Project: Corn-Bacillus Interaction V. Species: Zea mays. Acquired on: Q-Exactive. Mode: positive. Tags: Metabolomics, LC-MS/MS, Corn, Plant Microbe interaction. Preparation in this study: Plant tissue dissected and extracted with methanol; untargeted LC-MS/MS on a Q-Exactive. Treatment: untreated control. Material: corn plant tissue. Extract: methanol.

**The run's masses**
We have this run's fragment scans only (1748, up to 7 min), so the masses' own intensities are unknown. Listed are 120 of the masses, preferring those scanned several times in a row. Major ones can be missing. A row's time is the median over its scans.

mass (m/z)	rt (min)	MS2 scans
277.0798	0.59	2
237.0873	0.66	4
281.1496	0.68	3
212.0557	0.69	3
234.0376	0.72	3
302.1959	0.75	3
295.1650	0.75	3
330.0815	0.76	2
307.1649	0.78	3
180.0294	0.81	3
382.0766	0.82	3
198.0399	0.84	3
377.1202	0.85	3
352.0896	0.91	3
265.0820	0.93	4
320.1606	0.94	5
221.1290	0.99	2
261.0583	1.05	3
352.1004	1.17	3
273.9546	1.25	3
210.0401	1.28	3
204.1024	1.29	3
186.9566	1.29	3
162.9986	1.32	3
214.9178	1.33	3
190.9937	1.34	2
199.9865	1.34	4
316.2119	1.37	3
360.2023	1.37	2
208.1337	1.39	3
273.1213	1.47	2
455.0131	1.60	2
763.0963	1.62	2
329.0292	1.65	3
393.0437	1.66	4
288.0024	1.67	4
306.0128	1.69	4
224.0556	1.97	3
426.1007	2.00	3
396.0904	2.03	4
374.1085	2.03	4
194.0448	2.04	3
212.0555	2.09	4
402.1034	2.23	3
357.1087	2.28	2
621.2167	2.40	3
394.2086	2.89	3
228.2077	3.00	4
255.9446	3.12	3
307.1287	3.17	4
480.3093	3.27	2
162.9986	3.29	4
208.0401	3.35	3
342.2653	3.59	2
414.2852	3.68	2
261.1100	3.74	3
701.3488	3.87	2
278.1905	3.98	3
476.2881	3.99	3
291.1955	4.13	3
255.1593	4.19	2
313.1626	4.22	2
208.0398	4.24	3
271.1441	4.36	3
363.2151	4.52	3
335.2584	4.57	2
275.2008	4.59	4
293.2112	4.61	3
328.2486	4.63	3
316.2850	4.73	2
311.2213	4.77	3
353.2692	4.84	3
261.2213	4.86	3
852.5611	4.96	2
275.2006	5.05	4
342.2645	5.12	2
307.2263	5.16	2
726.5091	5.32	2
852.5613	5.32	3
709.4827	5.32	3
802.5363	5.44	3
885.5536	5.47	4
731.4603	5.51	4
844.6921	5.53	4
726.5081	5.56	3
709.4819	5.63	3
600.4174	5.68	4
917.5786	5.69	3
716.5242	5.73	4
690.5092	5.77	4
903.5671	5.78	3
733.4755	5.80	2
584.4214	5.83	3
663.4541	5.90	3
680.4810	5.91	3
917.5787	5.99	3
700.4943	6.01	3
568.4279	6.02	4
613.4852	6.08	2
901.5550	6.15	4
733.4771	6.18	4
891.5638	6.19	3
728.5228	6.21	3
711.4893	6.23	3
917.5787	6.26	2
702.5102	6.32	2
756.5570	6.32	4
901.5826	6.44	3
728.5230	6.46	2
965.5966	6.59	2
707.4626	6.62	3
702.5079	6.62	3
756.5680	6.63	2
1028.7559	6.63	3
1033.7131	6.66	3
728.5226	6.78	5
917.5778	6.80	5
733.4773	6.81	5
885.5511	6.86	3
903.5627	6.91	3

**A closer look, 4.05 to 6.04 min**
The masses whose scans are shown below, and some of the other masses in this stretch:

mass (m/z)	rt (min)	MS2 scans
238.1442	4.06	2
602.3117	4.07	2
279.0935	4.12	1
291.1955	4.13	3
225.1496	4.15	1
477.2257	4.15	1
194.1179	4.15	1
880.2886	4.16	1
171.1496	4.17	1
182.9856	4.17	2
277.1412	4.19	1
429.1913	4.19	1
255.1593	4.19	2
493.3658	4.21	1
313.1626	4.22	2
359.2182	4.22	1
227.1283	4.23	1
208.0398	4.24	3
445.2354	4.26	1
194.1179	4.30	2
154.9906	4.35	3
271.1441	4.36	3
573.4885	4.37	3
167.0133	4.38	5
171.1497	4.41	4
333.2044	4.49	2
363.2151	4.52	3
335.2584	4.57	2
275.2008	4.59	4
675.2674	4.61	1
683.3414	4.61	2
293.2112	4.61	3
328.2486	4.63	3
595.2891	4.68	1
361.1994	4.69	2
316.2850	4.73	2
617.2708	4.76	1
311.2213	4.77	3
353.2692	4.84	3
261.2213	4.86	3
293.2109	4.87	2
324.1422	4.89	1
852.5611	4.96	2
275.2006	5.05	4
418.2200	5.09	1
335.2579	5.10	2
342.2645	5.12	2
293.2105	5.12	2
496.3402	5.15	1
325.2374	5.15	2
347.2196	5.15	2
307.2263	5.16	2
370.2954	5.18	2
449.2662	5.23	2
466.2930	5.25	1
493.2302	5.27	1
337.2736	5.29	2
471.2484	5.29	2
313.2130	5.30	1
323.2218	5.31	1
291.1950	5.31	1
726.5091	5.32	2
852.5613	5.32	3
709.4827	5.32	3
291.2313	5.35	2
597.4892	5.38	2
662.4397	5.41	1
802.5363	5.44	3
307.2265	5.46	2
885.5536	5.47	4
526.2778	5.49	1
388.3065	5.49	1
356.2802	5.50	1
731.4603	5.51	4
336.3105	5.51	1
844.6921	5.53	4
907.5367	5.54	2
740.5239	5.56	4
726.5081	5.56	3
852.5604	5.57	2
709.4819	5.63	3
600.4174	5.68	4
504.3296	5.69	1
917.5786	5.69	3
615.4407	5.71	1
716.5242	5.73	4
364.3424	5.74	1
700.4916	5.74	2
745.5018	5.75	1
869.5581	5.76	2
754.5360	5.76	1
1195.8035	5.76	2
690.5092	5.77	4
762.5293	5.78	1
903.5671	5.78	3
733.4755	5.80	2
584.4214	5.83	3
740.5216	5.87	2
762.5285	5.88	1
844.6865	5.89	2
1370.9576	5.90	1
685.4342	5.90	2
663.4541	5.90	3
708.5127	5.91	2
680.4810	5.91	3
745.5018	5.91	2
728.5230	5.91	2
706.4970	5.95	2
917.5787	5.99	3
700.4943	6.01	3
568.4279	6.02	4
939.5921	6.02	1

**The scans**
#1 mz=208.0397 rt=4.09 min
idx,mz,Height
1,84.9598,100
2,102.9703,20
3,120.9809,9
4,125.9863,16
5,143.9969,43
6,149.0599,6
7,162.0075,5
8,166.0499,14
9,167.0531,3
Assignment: Likely calcium adduct ion: CaC7H10N3O2+.

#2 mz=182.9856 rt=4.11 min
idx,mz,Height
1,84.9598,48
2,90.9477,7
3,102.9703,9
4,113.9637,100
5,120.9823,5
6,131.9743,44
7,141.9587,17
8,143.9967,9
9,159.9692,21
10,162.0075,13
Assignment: Reads as inorganic or metal-containing ion.

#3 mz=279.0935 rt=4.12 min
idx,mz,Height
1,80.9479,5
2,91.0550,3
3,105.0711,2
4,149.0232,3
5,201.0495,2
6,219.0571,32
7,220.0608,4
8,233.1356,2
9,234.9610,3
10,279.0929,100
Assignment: Ion formula probably C18H16OP+.

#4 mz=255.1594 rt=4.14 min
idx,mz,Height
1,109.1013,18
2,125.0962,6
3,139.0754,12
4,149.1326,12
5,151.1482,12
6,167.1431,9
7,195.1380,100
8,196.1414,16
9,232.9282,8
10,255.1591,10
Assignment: Neutral losses: C2H4O2 to 195.1380, C6H10O4 to 109.1013. Likely formula C14H22O4 ([M+H]+, ion C14H23O4+).

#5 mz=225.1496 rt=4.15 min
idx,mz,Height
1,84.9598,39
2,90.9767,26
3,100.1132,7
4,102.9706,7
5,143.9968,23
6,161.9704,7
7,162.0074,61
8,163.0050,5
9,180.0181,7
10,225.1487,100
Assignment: Ion formula probably C13H21O3+. This scan alone may not settle the call. Some main peaks are unassigned, so the spectrum may be mixed.

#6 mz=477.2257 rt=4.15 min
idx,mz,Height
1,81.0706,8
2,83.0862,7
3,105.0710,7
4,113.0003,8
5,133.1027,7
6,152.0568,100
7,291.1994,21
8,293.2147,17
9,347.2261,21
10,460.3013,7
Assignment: By mass alone: 83.0862 C6H11+, 81.0706 C6H9+.

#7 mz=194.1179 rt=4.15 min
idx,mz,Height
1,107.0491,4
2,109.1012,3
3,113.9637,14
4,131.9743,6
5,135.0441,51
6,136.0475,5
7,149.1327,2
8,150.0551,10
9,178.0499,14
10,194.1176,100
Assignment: Neutral losses: C3H9N to 135.0441. Likely formula C11H15NO2 ([M+H]+, ion C11H16NO2+).

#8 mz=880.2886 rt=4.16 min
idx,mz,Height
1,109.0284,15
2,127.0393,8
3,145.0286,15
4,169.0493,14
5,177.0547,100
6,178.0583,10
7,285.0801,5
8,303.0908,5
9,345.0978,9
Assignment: [M+NH4]+ of C40H46O21; a weak lead is COc1cc(C=CC(=O)OCC2OC(COC(C)=O)(OC3OC(COC(C)=O)C(O)C(OC(C)=O)C3OC(C)=O)C(OC(=O)C=Cc3ccc(O)c(OC)c3)C2O)ccc1O or something close to it. Class: Carboxylic acids and derivatives.

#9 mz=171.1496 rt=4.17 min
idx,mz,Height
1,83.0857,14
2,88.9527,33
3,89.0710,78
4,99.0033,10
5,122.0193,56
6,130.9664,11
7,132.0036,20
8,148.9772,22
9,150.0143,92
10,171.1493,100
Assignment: Ion formula probably C9H19N2O+. Possibly formed in the source. Some main peaks are unassigned, so the spectrum may be mixed.

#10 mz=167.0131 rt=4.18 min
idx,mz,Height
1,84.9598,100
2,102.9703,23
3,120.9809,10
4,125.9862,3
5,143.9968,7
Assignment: Reads as inorganic or metal-containing ion.

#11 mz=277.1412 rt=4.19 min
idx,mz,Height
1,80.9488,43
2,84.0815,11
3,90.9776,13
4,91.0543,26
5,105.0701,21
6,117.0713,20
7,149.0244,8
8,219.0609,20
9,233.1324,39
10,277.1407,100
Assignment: Elutes with scan 4, and together they fit one molecule, C14H22O4, as [M+H]+ there and [M+Na]+ here. Without that clue: By mass alone: 105.0701 C8H9+, 91.0543 C7H7+, 84.0815 C5H10N+.

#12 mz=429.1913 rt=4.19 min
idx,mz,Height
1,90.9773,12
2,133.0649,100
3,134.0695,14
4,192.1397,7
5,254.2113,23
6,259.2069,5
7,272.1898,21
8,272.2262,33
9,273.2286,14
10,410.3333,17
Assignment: Ion formula probably C24H29O7+. Some main peaks are unassigned, so the spectrum may be mixed.

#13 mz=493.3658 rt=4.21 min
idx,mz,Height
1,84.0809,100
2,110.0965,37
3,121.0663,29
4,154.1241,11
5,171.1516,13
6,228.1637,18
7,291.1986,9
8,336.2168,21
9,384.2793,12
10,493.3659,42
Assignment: By mass alone: 110.0965 C7H12N+, 84.0809 C5H10N+.

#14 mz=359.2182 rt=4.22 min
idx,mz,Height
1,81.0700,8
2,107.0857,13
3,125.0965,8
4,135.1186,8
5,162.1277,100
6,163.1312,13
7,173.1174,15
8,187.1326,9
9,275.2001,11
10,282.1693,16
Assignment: Ion formula probably C20H32NaO4+. Another ion of the same compound would help confirm this. Some main peaks are unassigned, so the spectrum may be mixed.

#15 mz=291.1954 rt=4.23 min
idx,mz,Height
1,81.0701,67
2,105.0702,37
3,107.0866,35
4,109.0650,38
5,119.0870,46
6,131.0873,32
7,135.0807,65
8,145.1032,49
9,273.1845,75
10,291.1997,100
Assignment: Neutral losses: H2O to 273.1845. By mass alone: 135.0807 C9H11O+, 109.0650 C7H9O+, 105.0702 C8H9+, 81.0701 C6H9+. Ranked ion formulas (unconfirmed): C18H27O3+ 0.89.

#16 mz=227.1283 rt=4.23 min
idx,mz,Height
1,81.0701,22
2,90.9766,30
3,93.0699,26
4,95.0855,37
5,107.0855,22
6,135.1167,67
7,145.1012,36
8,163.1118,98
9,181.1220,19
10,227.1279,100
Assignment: Neutral losses: CH2O2 to 181.1220, CH2O2 + H2O to 163.1118, C5H8O4 to 95.0855, C6H10O4 to 81.0701. Likely formula C12H18O4 ([M+H]+, ion C12H19O4+).

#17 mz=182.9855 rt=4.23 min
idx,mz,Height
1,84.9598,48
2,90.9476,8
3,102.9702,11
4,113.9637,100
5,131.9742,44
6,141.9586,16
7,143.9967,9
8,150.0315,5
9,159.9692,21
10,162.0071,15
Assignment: Reads as inorganic or metal-containing ion.

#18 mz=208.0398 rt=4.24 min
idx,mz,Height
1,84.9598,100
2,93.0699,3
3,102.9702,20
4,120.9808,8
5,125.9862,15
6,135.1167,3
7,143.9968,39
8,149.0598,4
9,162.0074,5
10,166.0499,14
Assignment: Likely calcium adduct ion: CaC7H10N3O2+.

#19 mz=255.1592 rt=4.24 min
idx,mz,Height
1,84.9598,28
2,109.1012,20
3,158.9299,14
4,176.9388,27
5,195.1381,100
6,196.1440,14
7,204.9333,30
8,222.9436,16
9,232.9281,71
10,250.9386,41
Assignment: Neutral losses: C2H4O2 to 195.1381, C6H10O4 to 109.1012. Ion formula probably C14H23O4+. Some main peaks are unassigned, so the spectrum may be mixed.

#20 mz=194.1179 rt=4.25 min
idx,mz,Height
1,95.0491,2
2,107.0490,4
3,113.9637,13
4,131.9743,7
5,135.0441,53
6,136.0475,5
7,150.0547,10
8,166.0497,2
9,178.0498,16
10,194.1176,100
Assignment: Neutral losses: C3H9N to 135.0441. Likely formula C11H15NO2 ([M+H]+, ion C11H16NO2+).

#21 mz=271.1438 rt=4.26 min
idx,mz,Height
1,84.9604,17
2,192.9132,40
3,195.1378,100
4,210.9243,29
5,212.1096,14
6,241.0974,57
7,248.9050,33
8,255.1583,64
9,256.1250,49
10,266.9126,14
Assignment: No annotation.

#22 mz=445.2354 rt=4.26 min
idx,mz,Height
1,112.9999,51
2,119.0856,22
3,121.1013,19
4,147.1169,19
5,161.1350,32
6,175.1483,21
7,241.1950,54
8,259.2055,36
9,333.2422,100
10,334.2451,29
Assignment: Likely formula C22H37O7P ([M+H]+, ion C22H38O7P+).
Possible structures for C22H37O7P [M+H]+ (probability): CCC=CCC=CCC=CCC=CCCCCC(=O)OCC(O)COP(=O)(O)OC (in silico): 8%; CCC=CCC=CCC=CCC=CCCCCC(=O)OC(CO)COP(=O)(O)OC (in silico): 3%; not listed: 89%

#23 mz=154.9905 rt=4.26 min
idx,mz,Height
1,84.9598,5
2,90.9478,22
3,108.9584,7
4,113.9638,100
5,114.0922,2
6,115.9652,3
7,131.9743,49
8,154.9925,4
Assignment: Reads as inorganic or metal-containing ion.

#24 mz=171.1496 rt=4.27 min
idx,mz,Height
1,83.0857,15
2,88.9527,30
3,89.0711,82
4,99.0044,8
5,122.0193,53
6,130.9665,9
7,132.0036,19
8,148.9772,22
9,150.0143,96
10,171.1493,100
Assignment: Ion formula probably C9H19N2O+. This spectrum alone may not be enough to confirm it. Some main peaks are unassigned, so the spectrum may be mixed.

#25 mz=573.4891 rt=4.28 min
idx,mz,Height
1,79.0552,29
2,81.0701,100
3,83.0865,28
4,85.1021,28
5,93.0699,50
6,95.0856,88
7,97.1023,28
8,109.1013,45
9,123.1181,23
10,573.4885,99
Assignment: By mass alone: 109.1013 C8H13+, 95.0856 C7H11+, 93.0699 C7H9+, 85.1021 C6H13+, 81.0701 C6H9+.

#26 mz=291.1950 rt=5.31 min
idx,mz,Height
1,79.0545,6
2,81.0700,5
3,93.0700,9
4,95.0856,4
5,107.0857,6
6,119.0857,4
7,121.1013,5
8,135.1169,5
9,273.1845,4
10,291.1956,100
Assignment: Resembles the [M+H-H2O]+ spectrum of FA 18:3;O (m/z 277.2162); the precursor differs by +O -H2. That gives C18H27O3+. Reads as CH2 oxidized to a carbonyl. Treat the relationship as a lead only.

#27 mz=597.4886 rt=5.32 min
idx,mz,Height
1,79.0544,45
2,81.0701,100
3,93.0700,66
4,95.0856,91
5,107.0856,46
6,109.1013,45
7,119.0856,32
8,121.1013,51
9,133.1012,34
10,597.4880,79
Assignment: Composition C39H65O4+; not identified further. Class: Glycerolipids.

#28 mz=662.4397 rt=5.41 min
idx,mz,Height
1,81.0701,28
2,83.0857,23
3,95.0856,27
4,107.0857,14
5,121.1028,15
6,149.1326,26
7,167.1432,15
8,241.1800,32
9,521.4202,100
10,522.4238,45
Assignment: Composition C34H65NO9P+; not identified further. Class: Glycerophospholipids.

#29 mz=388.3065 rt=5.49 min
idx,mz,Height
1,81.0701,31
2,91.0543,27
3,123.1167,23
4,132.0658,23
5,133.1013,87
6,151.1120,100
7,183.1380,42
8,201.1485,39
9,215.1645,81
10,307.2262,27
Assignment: Composition C21H42NO5+; not identified further.

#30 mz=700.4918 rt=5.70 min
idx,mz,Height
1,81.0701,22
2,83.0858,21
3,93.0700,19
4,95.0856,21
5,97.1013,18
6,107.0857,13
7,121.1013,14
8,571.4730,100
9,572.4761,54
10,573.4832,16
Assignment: Likely formula C38H67O8P ([M+NH4]+, ion C38H71NO8P+).

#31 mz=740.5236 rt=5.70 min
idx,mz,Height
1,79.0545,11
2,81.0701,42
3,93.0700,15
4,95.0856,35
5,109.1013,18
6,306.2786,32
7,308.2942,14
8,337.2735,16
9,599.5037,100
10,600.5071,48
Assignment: Lipid: PE 36:4 (C41H74NO8P, [M+H]+).

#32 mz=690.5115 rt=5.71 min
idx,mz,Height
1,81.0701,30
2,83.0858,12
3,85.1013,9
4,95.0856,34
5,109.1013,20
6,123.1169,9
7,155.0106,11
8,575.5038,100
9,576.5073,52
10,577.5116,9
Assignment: Composition C37H73NO8P+; not identified further. Class: Glycerophospholipids.

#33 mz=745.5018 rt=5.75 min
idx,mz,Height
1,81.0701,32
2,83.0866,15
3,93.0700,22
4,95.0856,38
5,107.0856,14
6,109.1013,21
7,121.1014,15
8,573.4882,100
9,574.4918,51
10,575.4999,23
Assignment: Likely formula C40H73O10P ([M+H]+, ion C40H74O10P+). Class: Glycerophospholipids.

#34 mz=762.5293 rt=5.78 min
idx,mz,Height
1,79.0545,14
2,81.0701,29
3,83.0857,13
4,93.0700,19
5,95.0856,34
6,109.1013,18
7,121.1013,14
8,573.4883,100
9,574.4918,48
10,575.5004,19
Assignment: [M+NH4]+ of PG 34:3, C40H73O10P (rule-based lipid annotation).

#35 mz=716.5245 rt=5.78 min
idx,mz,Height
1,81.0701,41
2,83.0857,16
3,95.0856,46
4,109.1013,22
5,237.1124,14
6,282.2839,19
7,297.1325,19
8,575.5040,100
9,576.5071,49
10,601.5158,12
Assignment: Fragments are those of a phosphatidylethanolamine. Mass fits PE 34:2, C39H74NO8P, as [M+H]+.

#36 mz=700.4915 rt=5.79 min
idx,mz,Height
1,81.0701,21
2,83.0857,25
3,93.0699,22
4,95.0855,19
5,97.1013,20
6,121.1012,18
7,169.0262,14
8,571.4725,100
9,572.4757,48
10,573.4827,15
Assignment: Likely formula C38H67O8P ([M+NH4]+, ion C38H71NO8P+).

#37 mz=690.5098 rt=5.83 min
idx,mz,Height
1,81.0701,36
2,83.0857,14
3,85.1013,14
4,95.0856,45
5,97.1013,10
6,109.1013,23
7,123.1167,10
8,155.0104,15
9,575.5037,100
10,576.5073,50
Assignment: Composition C37H73NO8P+; not identified further. Class: Glycerophospholipids.

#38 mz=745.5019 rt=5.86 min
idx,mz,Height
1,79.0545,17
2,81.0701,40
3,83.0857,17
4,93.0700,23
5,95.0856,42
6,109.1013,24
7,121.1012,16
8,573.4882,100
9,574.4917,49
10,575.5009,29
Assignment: Likely formula C40H73O10P ([M+H]+, ion C40H74O10P+). Class: Glycerophospholipids.

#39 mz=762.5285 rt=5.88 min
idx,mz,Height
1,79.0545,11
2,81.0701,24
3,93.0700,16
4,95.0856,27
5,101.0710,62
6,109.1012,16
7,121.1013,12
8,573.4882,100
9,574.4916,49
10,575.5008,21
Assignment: PG 34:3, C40H73O10P, [M+NH4]+; phosphatidylglycerol (or its isomer BMP) by its class-specific fragments.

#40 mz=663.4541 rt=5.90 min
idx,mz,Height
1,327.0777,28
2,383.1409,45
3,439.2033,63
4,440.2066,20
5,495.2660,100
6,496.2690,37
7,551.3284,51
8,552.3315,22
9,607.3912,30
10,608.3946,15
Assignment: Level 2: Tris(2,4-di-tert-butylphenyl)phosphate | C42H63O4P | [M+H]+ | CC(C)(C)c1ccc(OP(=O)(Oc2ccc(C(C)(C)C)cc2C(C)(C)C)Oc2ccc(C(C)(C)C)cc2C(C)(C)C)c(C(C)(C)C)c1. Compound class: Organic phosphoric acids and derivatives.

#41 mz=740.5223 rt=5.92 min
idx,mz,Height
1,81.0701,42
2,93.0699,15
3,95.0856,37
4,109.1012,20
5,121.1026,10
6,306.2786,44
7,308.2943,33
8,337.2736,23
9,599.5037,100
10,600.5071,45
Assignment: Composition C41H75NO8P+; not identified further. Class: Glycerophospholipids.

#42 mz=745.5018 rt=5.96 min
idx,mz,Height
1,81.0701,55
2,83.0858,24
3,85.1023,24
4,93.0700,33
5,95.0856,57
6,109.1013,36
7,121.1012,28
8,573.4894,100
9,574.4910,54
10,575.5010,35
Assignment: Likely formula C40H73O10P ([M+H]+, ion C40H74O10P+). Class: Glycerophospholipids.

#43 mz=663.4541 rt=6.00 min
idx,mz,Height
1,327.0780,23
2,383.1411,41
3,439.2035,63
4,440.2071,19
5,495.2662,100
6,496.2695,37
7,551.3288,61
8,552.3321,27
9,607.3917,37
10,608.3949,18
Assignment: [M+H]+ of Tris(2,4-di-tert-butylphenyl)phosphate (C42H63O4P); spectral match. CC(C)(C)c1ccc(OP(=O)(Oc2ccc(C(C)(C)C)cc2C(C)(C)C)Oc2ccc(C(C)(C)C)cc2C(C)(C)C)c(C(C)(C)C)c1. Belongs to Organic phosphoric acids and derivatives.

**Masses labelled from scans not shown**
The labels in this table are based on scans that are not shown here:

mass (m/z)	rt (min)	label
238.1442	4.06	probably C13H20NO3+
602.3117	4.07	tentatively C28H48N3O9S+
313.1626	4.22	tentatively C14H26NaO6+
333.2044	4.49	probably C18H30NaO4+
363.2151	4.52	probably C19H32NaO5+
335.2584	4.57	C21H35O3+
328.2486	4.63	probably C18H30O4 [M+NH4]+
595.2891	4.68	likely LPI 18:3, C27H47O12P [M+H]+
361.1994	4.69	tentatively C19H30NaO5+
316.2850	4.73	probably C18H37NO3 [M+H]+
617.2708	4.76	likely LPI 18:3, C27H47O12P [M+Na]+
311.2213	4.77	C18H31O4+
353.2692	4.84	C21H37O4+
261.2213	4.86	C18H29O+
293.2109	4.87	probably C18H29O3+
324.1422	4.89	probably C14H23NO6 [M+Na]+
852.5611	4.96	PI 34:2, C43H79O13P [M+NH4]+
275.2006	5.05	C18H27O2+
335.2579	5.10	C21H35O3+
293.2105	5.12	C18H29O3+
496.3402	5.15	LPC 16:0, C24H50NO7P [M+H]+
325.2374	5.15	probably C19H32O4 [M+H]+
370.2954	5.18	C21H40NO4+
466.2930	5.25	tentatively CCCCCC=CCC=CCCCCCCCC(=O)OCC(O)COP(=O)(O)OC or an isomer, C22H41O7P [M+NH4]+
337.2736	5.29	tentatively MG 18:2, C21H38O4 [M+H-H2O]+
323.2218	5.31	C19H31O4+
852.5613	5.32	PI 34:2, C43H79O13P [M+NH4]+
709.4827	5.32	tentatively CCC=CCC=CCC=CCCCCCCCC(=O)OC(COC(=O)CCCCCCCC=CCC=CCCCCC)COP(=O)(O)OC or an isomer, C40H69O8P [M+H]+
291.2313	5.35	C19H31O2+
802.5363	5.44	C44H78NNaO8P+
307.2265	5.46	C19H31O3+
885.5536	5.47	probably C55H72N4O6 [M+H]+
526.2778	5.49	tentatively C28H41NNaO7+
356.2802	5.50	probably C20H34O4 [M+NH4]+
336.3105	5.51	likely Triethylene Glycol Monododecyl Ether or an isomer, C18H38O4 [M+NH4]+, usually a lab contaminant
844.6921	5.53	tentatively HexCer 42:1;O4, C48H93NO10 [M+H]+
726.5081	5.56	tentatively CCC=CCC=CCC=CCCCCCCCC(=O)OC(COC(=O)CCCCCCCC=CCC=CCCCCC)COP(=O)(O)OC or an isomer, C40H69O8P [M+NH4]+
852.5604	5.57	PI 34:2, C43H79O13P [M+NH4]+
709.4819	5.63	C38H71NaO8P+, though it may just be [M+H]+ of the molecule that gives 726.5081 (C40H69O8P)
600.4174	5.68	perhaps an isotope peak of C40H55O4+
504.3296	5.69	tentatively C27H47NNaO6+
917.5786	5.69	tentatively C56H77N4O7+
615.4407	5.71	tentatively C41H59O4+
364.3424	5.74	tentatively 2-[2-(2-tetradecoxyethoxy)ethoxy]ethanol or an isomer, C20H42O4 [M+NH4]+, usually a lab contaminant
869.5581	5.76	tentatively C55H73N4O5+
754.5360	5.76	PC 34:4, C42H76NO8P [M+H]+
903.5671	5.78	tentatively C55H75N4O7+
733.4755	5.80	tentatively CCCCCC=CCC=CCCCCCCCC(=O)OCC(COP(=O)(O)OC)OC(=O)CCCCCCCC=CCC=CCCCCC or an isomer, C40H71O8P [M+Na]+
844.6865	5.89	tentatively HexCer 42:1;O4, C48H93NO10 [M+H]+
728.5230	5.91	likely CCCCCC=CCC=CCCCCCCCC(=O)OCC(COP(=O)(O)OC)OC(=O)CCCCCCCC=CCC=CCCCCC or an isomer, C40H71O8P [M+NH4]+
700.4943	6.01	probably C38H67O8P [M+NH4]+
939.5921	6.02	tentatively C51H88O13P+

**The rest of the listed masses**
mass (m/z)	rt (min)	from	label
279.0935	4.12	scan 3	tentatively C18H16OP+
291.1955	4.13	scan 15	unknown
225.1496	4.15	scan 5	tentatively C13H21O3+ (the spectrum may be mixed)
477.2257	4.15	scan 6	unknown
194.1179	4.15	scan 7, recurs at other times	probably C11H15NO2 [M+H]+ (perhaps background, or a peak's tail)
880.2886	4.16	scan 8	tentatively COc1cc(C=CC(=O)OCC2OC(COC(C)=O)(OC3OC(COC(C)=O)C(O)C(OC(C)=O)C3OC(C)=O)C(OC(=O)C=Cc3ccc(O)c(OC)c3)C2O)ccc1O or an isomer, C40H46O21 [M+NH4]+
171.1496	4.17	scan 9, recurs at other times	tentatively C9H19N2O+ (the spectrum may be mixed) (perhaps background, or a peak's tail)
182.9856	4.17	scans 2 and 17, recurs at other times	probably an inorganic or metal-containing ion (perhaps background, or a peak's tail)
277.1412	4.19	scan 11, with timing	probably [M+Na]+ of the molecule that gives 255.1593 (C14H22O4)
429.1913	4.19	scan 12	tentatively C24H29O7+ (the spectrum may be mixed)
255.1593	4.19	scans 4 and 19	probably C14H22O4 [M+H]+
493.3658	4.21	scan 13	unknown
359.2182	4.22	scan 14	tentatively C20H32NaO4+ (the spectrum may be mixed)
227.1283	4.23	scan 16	probably C12H18O4 [M+H]+
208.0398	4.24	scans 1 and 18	probably a calcium adduct ion
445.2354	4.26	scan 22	probably C22H37O7P [M+H]+
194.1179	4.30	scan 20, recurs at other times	probably C11H15NO2 [M+H]+ (perhaps background, or a peak's tail)
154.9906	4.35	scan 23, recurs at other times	probably an inorganic or metal-containing ion (perhaps background, or a peak's tail)
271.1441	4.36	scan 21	unknown
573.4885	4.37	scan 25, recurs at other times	unknown (perhaps background, or a peak's tail)
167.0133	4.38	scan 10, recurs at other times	probably an inorganic or metal-containing ion (perhaps background, or a peak's tail)
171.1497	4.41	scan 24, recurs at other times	tentatively C9H19N2O+ (the spectrum may be mixed) (perhaps background, or a peak's tail)
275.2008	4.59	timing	probably [M+H-2H2O]+ of the molecule that gives 328.2486 (C18H30O4)
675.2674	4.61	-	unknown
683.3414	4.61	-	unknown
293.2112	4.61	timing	probably [M+H-H2O]+ of the molecule that gives 328.2486 (C18H30O4)
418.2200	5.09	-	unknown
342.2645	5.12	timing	probably [M+NH4]+ of the molecule that gives 325.2374 (C19H32O4)
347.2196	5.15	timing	probably [M+Na]+ of the molecule that gives 325.2374 (C19H32O4)
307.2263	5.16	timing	probably [M+H-H2O]+ of the molecule that gives 325.2374 (C19H32O4)
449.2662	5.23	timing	probably [M+H]+ of the molecule that gives 466.2930 (tentatively CCCCCC=CCC=CCCCCCCCC(=O)OCC(O)COP(=O)(O)OC or an isomer)
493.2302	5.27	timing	probably [M+2Na-H]+ of the molecule that gives 466.2930 (tentatively CCCCCC=CCC=CCCCCCCCC(=O)OCC(O)COP(=O)(O)OC or an isomer)
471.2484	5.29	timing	probably [M+Na]+ of the molecule that gives 466.2930 (tentatively CCCCCC=CCC=CCCCCCCCC(=O)OCC(O)COP(=O)(O)OC or an isomer)
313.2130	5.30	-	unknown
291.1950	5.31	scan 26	C18H27O3+
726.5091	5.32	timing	probably [M+NH4]+ of the molecule that gives 709.4827 (C40H69O8P)
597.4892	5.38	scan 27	C39H65O4+
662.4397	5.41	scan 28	C34H65NO9P+
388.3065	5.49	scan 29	C21H42NO5+
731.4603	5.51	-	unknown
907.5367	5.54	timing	probably [M+Na]+ of the molecule that gives 885.5536 (C55H72N4O6)
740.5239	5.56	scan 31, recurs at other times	PE 36:4, C41H74NO8P [M+H]+ (perhaps background, or a peak's tail)
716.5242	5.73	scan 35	PE 34:2, C39H74NO8P [M+H]+
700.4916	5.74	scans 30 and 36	probably C38H67O8P [M+NH4]+
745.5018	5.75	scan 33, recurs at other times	probably C40H73O10P [M+H]+ (perhaps background, or a peak's tail)
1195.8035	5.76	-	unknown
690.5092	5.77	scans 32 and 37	C37H73NO8P+
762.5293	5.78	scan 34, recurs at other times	PG 34:3 or its isomer BMP, C40H73O10P [M+NH4]+ (perhaps background, or a peak's tail)
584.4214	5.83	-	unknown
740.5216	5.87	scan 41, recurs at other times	C41H75NO8P+ (perhaps background, or a peak's tail)
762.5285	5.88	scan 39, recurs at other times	PG 34:3 or its isomer BMP, C40H73O10P [M+NH4]+ (perhaps background, or a peak's tail)
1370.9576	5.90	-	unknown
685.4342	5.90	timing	probably [M+Na]+ of the molecule that gives 663.4541 (putatively Tris(2,4-di-tert-butylphenyl)phosphate), usually a lab contaminant
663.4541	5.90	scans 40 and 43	putatively Tris(2,4-di-tert-butylphenyl)phosphate, C42H63O4P [M+H]+, usually a lab contaminant
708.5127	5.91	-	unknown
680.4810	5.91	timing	probably [M+NH4]+ of the molecule that gives 663.4541 (putatively Tris(2,4-di-tert-butylphenyl)phosphate), usually a lab contaminant
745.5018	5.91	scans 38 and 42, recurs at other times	probably C40H73O10P [M+H]+ (perhaps background, or a peak's tail)
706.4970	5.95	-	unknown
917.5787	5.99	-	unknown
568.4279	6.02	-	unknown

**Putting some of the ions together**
- At 4.19 min, 2 masses probably come from one molecule, C14H22O4: 255.1593 [M+H]+ and 277.1412 [M+Na]+.
- At 4.63 min, 3 masses probably come from one molecule, C18H30O4: 328.2486 [M+NH4]+, 293.2112 [M+H-H2O]+ and 275.2008 [M+H-2H2O]+.
- At 5.15 min, 4 masses probably come from one molecule, C19H32O4: 325.2374 [M+H]+, 347.2196 [M+Na]+, 342.2645 [M+NH4]+ and 307.2263 [M+H-H2O]+.
- At 5.25 min, 4 masses probably come from one molecule, tentatively CCCCCC=CCC=CCCCCCCCC(=O)OCC(O)COP(=O)(O)OC or an isomer (C22H41O7P): 466.2930 [M+NH4]+, 449.2662 [M+H]+, 471.2484 [M+Na]+ and 493.2302 [M+2Na-H]+.
- At 5.32 min, 2 masses probably come from one molecule, tentatively CCC=CCC=CCC=CCCCCCCCC(=O)OC(COC(=O)CCCCCCCC=CCC=CCCCCC)COP(=O)(O)OC or an isomer (C40H69O8P): 709.4827 [M+H]+ and 726.5091 [M+NH4]+.
- At 5.47 min, 2 masses probably come from one molecule, C55H72N4O6: 885.5536 [M+H]+ and 907.5367 [M+Na]+.
- At 5.90 min, 3 masses probably come from one molecule, putatively Tris(2,4-di-tert-butylphenyl)phosphate (C42H63O4P), usually a lab contaminant: 663.4541 [M+H]+, 685.4342 [M+Na]+ and 680.4810 [M+NH4]+.